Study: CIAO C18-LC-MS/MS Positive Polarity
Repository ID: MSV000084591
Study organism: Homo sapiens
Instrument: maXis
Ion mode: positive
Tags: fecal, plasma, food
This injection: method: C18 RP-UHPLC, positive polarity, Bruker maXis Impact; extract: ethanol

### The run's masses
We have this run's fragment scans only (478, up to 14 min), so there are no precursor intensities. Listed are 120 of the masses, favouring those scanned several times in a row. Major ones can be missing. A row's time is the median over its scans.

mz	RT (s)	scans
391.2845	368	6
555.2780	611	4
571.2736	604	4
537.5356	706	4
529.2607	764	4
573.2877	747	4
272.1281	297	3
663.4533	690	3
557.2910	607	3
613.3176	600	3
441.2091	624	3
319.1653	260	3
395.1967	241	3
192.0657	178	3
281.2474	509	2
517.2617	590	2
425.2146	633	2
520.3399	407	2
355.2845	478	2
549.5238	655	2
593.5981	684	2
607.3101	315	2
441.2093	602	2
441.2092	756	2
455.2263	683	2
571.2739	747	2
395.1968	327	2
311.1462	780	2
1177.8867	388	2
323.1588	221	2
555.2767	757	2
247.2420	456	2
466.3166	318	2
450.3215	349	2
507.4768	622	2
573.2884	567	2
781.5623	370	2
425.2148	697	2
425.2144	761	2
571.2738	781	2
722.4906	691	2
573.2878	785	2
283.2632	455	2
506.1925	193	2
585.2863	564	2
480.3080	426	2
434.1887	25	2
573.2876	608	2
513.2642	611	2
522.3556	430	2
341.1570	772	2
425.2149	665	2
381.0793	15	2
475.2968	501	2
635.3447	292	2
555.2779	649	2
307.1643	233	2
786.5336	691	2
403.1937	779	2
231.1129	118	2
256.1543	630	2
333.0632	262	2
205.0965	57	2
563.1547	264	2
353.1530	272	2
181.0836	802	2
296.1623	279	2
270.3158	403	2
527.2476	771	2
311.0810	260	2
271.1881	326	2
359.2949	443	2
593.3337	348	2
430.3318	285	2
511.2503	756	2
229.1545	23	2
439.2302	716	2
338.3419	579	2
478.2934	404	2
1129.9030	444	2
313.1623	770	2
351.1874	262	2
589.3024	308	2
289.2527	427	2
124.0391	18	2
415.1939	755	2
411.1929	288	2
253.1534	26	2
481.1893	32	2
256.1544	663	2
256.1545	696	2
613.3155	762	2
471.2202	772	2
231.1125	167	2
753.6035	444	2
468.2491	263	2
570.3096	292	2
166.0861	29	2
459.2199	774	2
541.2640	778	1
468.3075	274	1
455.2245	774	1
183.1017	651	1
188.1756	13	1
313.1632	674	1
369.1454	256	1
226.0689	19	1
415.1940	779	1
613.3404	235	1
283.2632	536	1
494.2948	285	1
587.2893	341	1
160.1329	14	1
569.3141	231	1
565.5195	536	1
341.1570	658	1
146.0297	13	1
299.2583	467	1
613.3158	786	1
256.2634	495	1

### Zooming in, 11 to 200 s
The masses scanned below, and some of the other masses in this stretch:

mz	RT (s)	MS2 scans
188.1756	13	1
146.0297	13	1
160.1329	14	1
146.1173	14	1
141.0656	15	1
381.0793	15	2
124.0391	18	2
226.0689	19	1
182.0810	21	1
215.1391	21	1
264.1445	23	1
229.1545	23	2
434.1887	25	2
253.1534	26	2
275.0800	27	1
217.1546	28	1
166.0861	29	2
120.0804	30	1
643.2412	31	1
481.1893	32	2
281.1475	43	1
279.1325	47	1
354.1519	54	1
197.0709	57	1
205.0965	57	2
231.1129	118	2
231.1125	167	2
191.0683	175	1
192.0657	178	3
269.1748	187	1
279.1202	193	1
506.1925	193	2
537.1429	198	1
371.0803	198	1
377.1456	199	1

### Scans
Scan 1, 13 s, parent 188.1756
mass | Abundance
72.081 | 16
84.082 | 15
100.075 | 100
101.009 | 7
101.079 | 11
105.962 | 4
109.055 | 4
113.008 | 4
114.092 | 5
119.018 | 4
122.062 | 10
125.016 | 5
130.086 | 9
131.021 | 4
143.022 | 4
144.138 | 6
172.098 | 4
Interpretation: C9H22N3O+; most likely C9H21N3O as [M+H]+. No structure assigned. Confidence 0.96.
Peaks: 72.081 = C4H10N+ | 100.075 = C5H10NO+ loss of C4H12N2 | 114.092 = C6H12NO+ loss of C3H10N2 | 144.138 = C8H18NO+ loss of CH4N2
Candidates for C9H21N3O [M+H]+, with the chance of each: N1-Acetylspermidine, CC(=O)NCCCNCCCCN, p=17% | N8-Acetylspermidine, CC(=O)NCCCCNCCCN, p=6% | other, p=77%

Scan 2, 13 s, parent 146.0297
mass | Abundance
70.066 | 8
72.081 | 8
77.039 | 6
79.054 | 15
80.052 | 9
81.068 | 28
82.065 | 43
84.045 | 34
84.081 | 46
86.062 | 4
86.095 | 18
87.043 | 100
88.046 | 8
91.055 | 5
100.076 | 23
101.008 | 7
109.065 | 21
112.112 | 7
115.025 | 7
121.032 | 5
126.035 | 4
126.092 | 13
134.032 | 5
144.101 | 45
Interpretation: Formula: undetermined. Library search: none.

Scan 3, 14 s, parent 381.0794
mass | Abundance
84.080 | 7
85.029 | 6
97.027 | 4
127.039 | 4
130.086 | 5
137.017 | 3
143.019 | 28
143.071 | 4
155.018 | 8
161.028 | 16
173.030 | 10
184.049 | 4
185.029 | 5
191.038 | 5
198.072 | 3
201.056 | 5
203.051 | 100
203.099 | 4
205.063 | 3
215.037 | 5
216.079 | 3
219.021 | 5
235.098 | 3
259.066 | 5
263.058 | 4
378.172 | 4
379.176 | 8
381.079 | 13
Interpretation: Tentative composition C15H18NaO10+. Confidence 0.79.
Peaks: 85.029 = C4H5O2+ | 97.027 = C5H5O2+ | 127.039 = C6H7O3+ | 143.071 = C7H11O3+ | 185.029 = C4H9O8+ | 203.051 = C6H12NaO6+ | 259.066 = C7H15O10+ | 381.079 = C15H18NaO10+ precursor

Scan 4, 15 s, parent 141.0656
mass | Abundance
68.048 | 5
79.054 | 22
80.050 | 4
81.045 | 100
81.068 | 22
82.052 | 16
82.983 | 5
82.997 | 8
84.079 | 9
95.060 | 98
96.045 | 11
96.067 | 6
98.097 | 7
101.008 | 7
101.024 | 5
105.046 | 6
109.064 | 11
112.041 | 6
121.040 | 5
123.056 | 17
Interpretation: C6H9N2O2+; most likely C6H8N2O2 as [M+H]+. No structure assigned. This scan alone may not settle the call. Confidence 0.92.
Peaks: 80.050 = C5H6N+ loss of CH3NO2 | 81.045 = C4H5N2+ loss of C2H4O2 | 95.060 = C5H7N2+ loss of CH2O2 | 96.045 = C5H6NO+ loss of CH3NO
Candidates for C6H8N2O2 [M+H]+, with the chance of each: imidazole propionate, O=C(O)CCc1c[nH]cn1, p=32% | 1-hydroxy-3-(1H-imidazol-4-yl)propan-2-one, O=C(CO)Cc1c[nH]cn1, p=3% | other, p=65%

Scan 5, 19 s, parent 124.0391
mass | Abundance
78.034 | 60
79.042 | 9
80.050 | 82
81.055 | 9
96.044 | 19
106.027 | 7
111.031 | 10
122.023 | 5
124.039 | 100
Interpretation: Putatively nicotinic acid (C6H5NO2, [M+H]+): O=C(O)c1cccnc1. Class: Organoheterocyclic compounds / Pyridines and derivatives.
Peaks: 78.034 = C5H4N+ loss of CH2O2 | 80.050 = C5H6N+ loss of CO2 | 96.044 = C5H6NO+ loss of CO | 124.039 = C6H6NO2+ precursor

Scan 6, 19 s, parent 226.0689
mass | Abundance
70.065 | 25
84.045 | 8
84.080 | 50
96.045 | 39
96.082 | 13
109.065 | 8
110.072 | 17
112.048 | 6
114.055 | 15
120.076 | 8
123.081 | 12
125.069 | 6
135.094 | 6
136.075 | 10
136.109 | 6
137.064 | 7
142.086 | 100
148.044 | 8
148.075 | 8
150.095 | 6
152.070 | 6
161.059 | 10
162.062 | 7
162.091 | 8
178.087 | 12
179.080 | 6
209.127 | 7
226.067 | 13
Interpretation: C8H13NNaO5+; most likely C8H13NO5 as [M+Na]+. No structure assigned. This ion alone may not settle the call. Confidence 0.79.
Peaks: 70.065 = C4H8N+ | 84.045 = C4H6NO+ | 84.080 = C5H10N+ | 96.045 = C5H6NO+ | 109.065 = C7H9O+ | 114.055 = C5H8NO2+ | 142.086 = C7H12NO2+ loss of CHNaO3 | 152.070 = C8H10NO2+ | 226.067 = C8H13NNaO5+ precursor

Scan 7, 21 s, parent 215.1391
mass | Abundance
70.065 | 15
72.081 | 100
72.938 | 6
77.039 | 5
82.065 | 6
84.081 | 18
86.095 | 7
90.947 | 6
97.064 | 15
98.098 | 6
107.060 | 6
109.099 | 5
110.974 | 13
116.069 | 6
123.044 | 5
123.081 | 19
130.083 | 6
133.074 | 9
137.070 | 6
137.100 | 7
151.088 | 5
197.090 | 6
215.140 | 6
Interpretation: C10H19N2O3+; most likely C10H18N2O3 as [M+H]+. No structure assigned. Confidence 0.77. Likely class: Carboxylic acids and derivatives.
Peaks: 70.065 = C4H8N+ | 72.081 = C4H10N+ | 77.039 = C6H5+ | 82.065 = C5H8N+ | 84.081 = C5H10N+ | 97.064 = C6H9O+ | 107.060 = C6H7N2+ | 215.140 = C10H19N2O3+ precursor

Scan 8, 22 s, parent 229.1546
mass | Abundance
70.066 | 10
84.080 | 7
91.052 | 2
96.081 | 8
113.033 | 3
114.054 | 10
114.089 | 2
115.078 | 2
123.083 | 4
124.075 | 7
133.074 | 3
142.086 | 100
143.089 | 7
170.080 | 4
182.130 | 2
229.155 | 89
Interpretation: [M]+ of C11H21N2O3; best candidate, uncertain: Tmap, CC(C(=O)N1CCCC1C(=O)[O-])[N+](C)(C)C. This scan alone may not settle the call. Confidence 0.59.
Peaks: 70.066 = C4H8N+ | 84.080 = C5H10N+ | 96.081 = C6H10N+ | 114.054 = C5H8NO2+ | 124.075 = C7H10NO+ | 142.086 = C7H12NO2+ loss of C4H9NO | 170.080 = C8H12NO3+ loss of C3H9N | 229.155 = C11H21N2O3+ precursor
Candidates, with the chance of each: Tmap, CC(C(=O)N1CCCC1C(=O)[O-])[N+](C)(C)C as [M]+, p=59% | C[N+](C)(C)CCC(=O)N1CCCC1C(=O)O as [M]+ (in silico), p=3% | other, p=38%

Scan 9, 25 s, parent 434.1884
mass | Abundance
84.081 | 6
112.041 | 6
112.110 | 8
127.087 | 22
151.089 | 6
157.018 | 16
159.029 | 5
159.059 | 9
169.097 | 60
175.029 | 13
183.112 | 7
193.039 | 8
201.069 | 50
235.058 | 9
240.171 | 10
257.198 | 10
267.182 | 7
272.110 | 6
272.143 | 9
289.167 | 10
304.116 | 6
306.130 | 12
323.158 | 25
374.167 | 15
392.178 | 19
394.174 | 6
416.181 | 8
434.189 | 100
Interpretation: C17H32N5O4S2+; most likely C17H31N5O4S2 as [M+H]+. No structure assigned. This scan alone may not settle the call. Confidence 0.81.
Peaks: 84.081 = C5H10N+ | 127.087 = C6H11N2O+ | 157.018 = C4H5N4OS+ | 159.059 = C6H11N2OS+ | 169.097 = C8H13N2O2+ | 183.112 = C9H15N2O2+ | 257.198 = C12H25N4O2+ | 306.130 = C12H24N3O2S2+ | 374.167 = C15H28N5O2S2+ loss of C2H4O2 | 392.178 = C15H30N5O3S2+ loss of C2H2O | 434.189 = C17H32N5O4S2+ precursor

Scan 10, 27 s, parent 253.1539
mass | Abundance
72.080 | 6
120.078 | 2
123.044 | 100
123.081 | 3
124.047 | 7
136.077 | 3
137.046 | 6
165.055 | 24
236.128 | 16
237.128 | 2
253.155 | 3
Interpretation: Likely N-(4-aminobutyl)-3-(3,4-dihydroxyphenyl)propanimidic acid, NCCCCNC(=O)CCc1ccc(O)c(O)c1 (C13H20N2O3, [M+H]+). Confidence 0.72. Likely class: Phenols.
Peaks: 72.080 = C4H10N+ from *CCCCN | 165.055 = C9H9O3+ from *C(=O)CCc1ccc(O)c(O)c1 | 236.128 = C13H18NO3+ loss of NH3 | 253.155 = C13H21N2O3+ precursor
Candidates for C13H20N2O3 [M+H]+, with the chance of each: N-(4-aminobutyl)-3-(3,4-dihydroxyphenyl)propanimidic acid, NCCCCNC(=O)CCc1ccc(O)c(O)c1, p=72% | other, p=28%

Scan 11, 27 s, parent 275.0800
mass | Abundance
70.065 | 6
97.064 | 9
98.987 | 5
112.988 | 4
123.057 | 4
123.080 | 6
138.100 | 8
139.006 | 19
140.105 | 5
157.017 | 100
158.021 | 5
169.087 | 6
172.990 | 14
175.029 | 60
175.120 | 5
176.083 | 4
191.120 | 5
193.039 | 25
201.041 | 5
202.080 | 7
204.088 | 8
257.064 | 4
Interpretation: Likely metal adduct ion. Confidence 0.50.

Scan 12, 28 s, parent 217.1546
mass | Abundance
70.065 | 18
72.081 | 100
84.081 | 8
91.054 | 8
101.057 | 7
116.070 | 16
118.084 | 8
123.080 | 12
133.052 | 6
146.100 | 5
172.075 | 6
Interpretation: C10H21N2O3+; most likely C10H20N2O3 as [M+H]+. No structure assigned. Confidence 0.95. Likely class: Carboxylic acids and derivatives.
Peaks: 70.065 = C4H8N+ | 72.081 = C4H10N+ | 84.081 = C5H10N+ | 91.054 = C7H7+ | 116.070 = C5H10NO2+
Candidates for C10H20N2O3 [M+H]+, with the chance of each: Valylvaline, CC(C)C(N)C(=O)NC(C(=O)O)C(C)C, p=16% | other, p=84%

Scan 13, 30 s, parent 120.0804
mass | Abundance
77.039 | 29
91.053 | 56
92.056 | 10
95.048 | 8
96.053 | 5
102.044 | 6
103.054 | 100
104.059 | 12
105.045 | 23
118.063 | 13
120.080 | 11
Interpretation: The ion is C8H10N+. This scan alone may not settle the call. Confidence 0.94.
Peaks: 77.039 = C6H5+ loss of C2H5N | 91.053 = C7H7+ loss of CH3N | 103.054 = C8H7+ loss of NH3 | 120.080 = C8H10N+ precursor

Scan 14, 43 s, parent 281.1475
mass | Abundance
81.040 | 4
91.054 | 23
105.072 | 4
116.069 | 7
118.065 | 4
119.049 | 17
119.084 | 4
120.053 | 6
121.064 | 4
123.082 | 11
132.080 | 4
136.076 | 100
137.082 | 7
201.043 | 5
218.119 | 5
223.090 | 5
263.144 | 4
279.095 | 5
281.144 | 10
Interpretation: Fragments with one fitting formula: 91.054 C7H7+. Formula: undetermined. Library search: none.

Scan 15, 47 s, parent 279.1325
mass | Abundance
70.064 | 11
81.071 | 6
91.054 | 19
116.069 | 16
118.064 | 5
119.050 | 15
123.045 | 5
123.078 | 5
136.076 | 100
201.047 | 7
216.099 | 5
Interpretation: Tentatively tyrosyl-proline, NC(Cc1ccc(O)cc1)C(=O)N1CCCC1C(=O)O or a related isomer (C14H18N2O4, [M+H]+). This scan alone may not settle the call. Confidence 0.62.
Peaks: 81.071 = C6H9+ | 91.054 = C7H7+ | 118.064 = C8H8N+ | 136.076 = C8H10NO+
Candidates for C14H18N2O4 [M+H]+, with the chance of each: tyrosyl-proline, NC(Cc1ccc(O)cc1)C(=O)N1CCCC1C(=O)O, p=44% | other, p=56%

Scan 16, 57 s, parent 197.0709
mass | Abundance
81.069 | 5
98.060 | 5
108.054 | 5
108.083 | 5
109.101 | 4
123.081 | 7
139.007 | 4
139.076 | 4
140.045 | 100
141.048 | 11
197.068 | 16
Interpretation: Formula: undetermined. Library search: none.

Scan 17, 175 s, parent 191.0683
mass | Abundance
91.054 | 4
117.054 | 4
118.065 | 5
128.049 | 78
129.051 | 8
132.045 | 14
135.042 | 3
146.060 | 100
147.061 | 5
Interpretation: Fragments with one fitting formula: 128.049 C9H6N+, 118.065 C8H8N+. Formula: undetermined. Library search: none.

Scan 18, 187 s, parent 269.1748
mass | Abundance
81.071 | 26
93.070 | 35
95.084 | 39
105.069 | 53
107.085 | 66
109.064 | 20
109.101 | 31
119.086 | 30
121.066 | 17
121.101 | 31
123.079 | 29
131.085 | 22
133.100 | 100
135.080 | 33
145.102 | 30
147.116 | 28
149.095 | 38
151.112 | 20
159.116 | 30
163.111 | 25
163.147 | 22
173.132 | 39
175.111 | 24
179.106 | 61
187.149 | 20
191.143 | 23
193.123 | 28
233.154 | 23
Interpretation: The ion is C15H25O4+. Confidence 1.00. Likely class: Prenol lipids.
Peaks: 81.071 = C6H9+ | 93.070 = C7H9+ | 105.069 = C8H9+ | 107.085 = C8H11+ | 109.064 = C7H9O+ | 109.101 = C8H13+ | 131.085 = C10H11+ | 133.100 = C10H13+ | 135.080 = C9H11O+ | 145.102 = C11H13+ | 147.116 = C11H15+ | 149.095 = C10H13O+ | 151.112 = C10H15O+ | 159.116 = C12H15+ | 163.111 = C11H15O+ | 163.147 = C12H19+ | 173.132 = C13H17+ | 175.111 = C12H15O+ | 179.106 = C11H15O2+ loss of C4H10O2 | 191.143 = C13H19O+ loss of C2H6O3 | 193.123 = C12H17O2+ loss of C3H8O2
Candidates for C15H24O4 [M+H]+, with the chance of each: Deoxydihydro-artemisinin, CC1CCC2C(C)C(O)OC3OC4(C)CCC1C32O4, p=6% | CC1CCC2C(C)COC3OC4(C)CCC1C32OO4, p=4% | other, p=90%

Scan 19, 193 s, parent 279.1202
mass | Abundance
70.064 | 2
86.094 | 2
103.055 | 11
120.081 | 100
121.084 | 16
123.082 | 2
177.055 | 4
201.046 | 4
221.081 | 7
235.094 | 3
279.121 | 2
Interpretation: Fragments with one fitting formula: 120.081 C8H10N+. Formula: undetermined. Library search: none.

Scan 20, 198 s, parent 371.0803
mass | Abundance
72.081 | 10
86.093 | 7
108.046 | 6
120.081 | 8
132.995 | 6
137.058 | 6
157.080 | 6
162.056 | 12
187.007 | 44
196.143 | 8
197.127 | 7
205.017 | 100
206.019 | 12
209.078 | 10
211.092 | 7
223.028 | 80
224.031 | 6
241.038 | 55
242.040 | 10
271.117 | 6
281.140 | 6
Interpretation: Fragments with one fitting formula: 120.081 C8H10N+, 72.081 C4H10N+. Formula: undetermined. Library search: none.

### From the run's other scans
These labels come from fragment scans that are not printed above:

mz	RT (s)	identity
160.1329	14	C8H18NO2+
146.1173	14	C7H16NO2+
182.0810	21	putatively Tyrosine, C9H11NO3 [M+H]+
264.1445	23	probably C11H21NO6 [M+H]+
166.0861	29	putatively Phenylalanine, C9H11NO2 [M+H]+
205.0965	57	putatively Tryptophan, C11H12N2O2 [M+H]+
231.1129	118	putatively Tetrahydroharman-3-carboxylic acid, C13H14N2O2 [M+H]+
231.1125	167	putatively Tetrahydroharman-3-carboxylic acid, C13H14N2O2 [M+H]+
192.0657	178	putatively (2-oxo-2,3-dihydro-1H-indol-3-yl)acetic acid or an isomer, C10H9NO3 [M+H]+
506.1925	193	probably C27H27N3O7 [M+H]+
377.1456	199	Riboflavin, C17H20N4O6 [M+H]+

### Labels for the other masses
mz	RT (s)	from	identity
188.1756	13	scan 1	probably C9H21N3O [M+H]+
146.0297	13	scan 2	not assigned
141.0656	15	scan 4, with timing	probably [M+NH4]+ of the molecule that gives 124.0391 (putatively nicotinic acid)
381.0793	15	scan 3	tentatively C15H18NaO10+
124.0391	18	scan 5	putatively nicotinic acid, C6H5NO2 [M+H]+
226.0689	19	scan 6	probably C8H13NO5 [M+Na]+
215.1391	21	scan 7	probably C10H18N2O3 [M+H]+
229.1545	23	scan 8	tentatively Tmap, C11H21N2O3 [M]+
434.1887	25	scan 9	probably C17H31N5O4S2 [M+H]+
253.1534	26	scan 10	likely N-(4-aminobutyl)-3-(3,4-dihydroxyphenyl)propanimidic acid, C13H20N2O3 [M+H]+
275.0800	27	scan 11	probably a metal adduct ion
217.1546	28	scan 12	probably C10H20N2O3 [M+H]+
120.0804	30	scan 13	probably C8H10N+
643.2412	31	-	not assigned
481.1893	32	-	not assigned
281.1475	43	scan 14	not assigned
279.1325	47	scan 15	tentatively tyrosyl-proline or an isomer, C14H18N2O4 [M+H]+
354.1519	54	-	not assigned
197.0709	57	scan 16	not assigned
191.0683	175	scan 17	not assigned
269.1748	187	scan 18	C15H25O4+
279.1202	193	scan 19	not assigned
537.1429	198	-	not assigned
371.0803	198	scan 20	not assigned

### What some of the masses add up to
- At 18 s, 2 masses probably come from one molecule, putatively nicotinic acid (C6H5NO2): 124.0391 [M+H]+ and 141.0656 [M+NH4]+.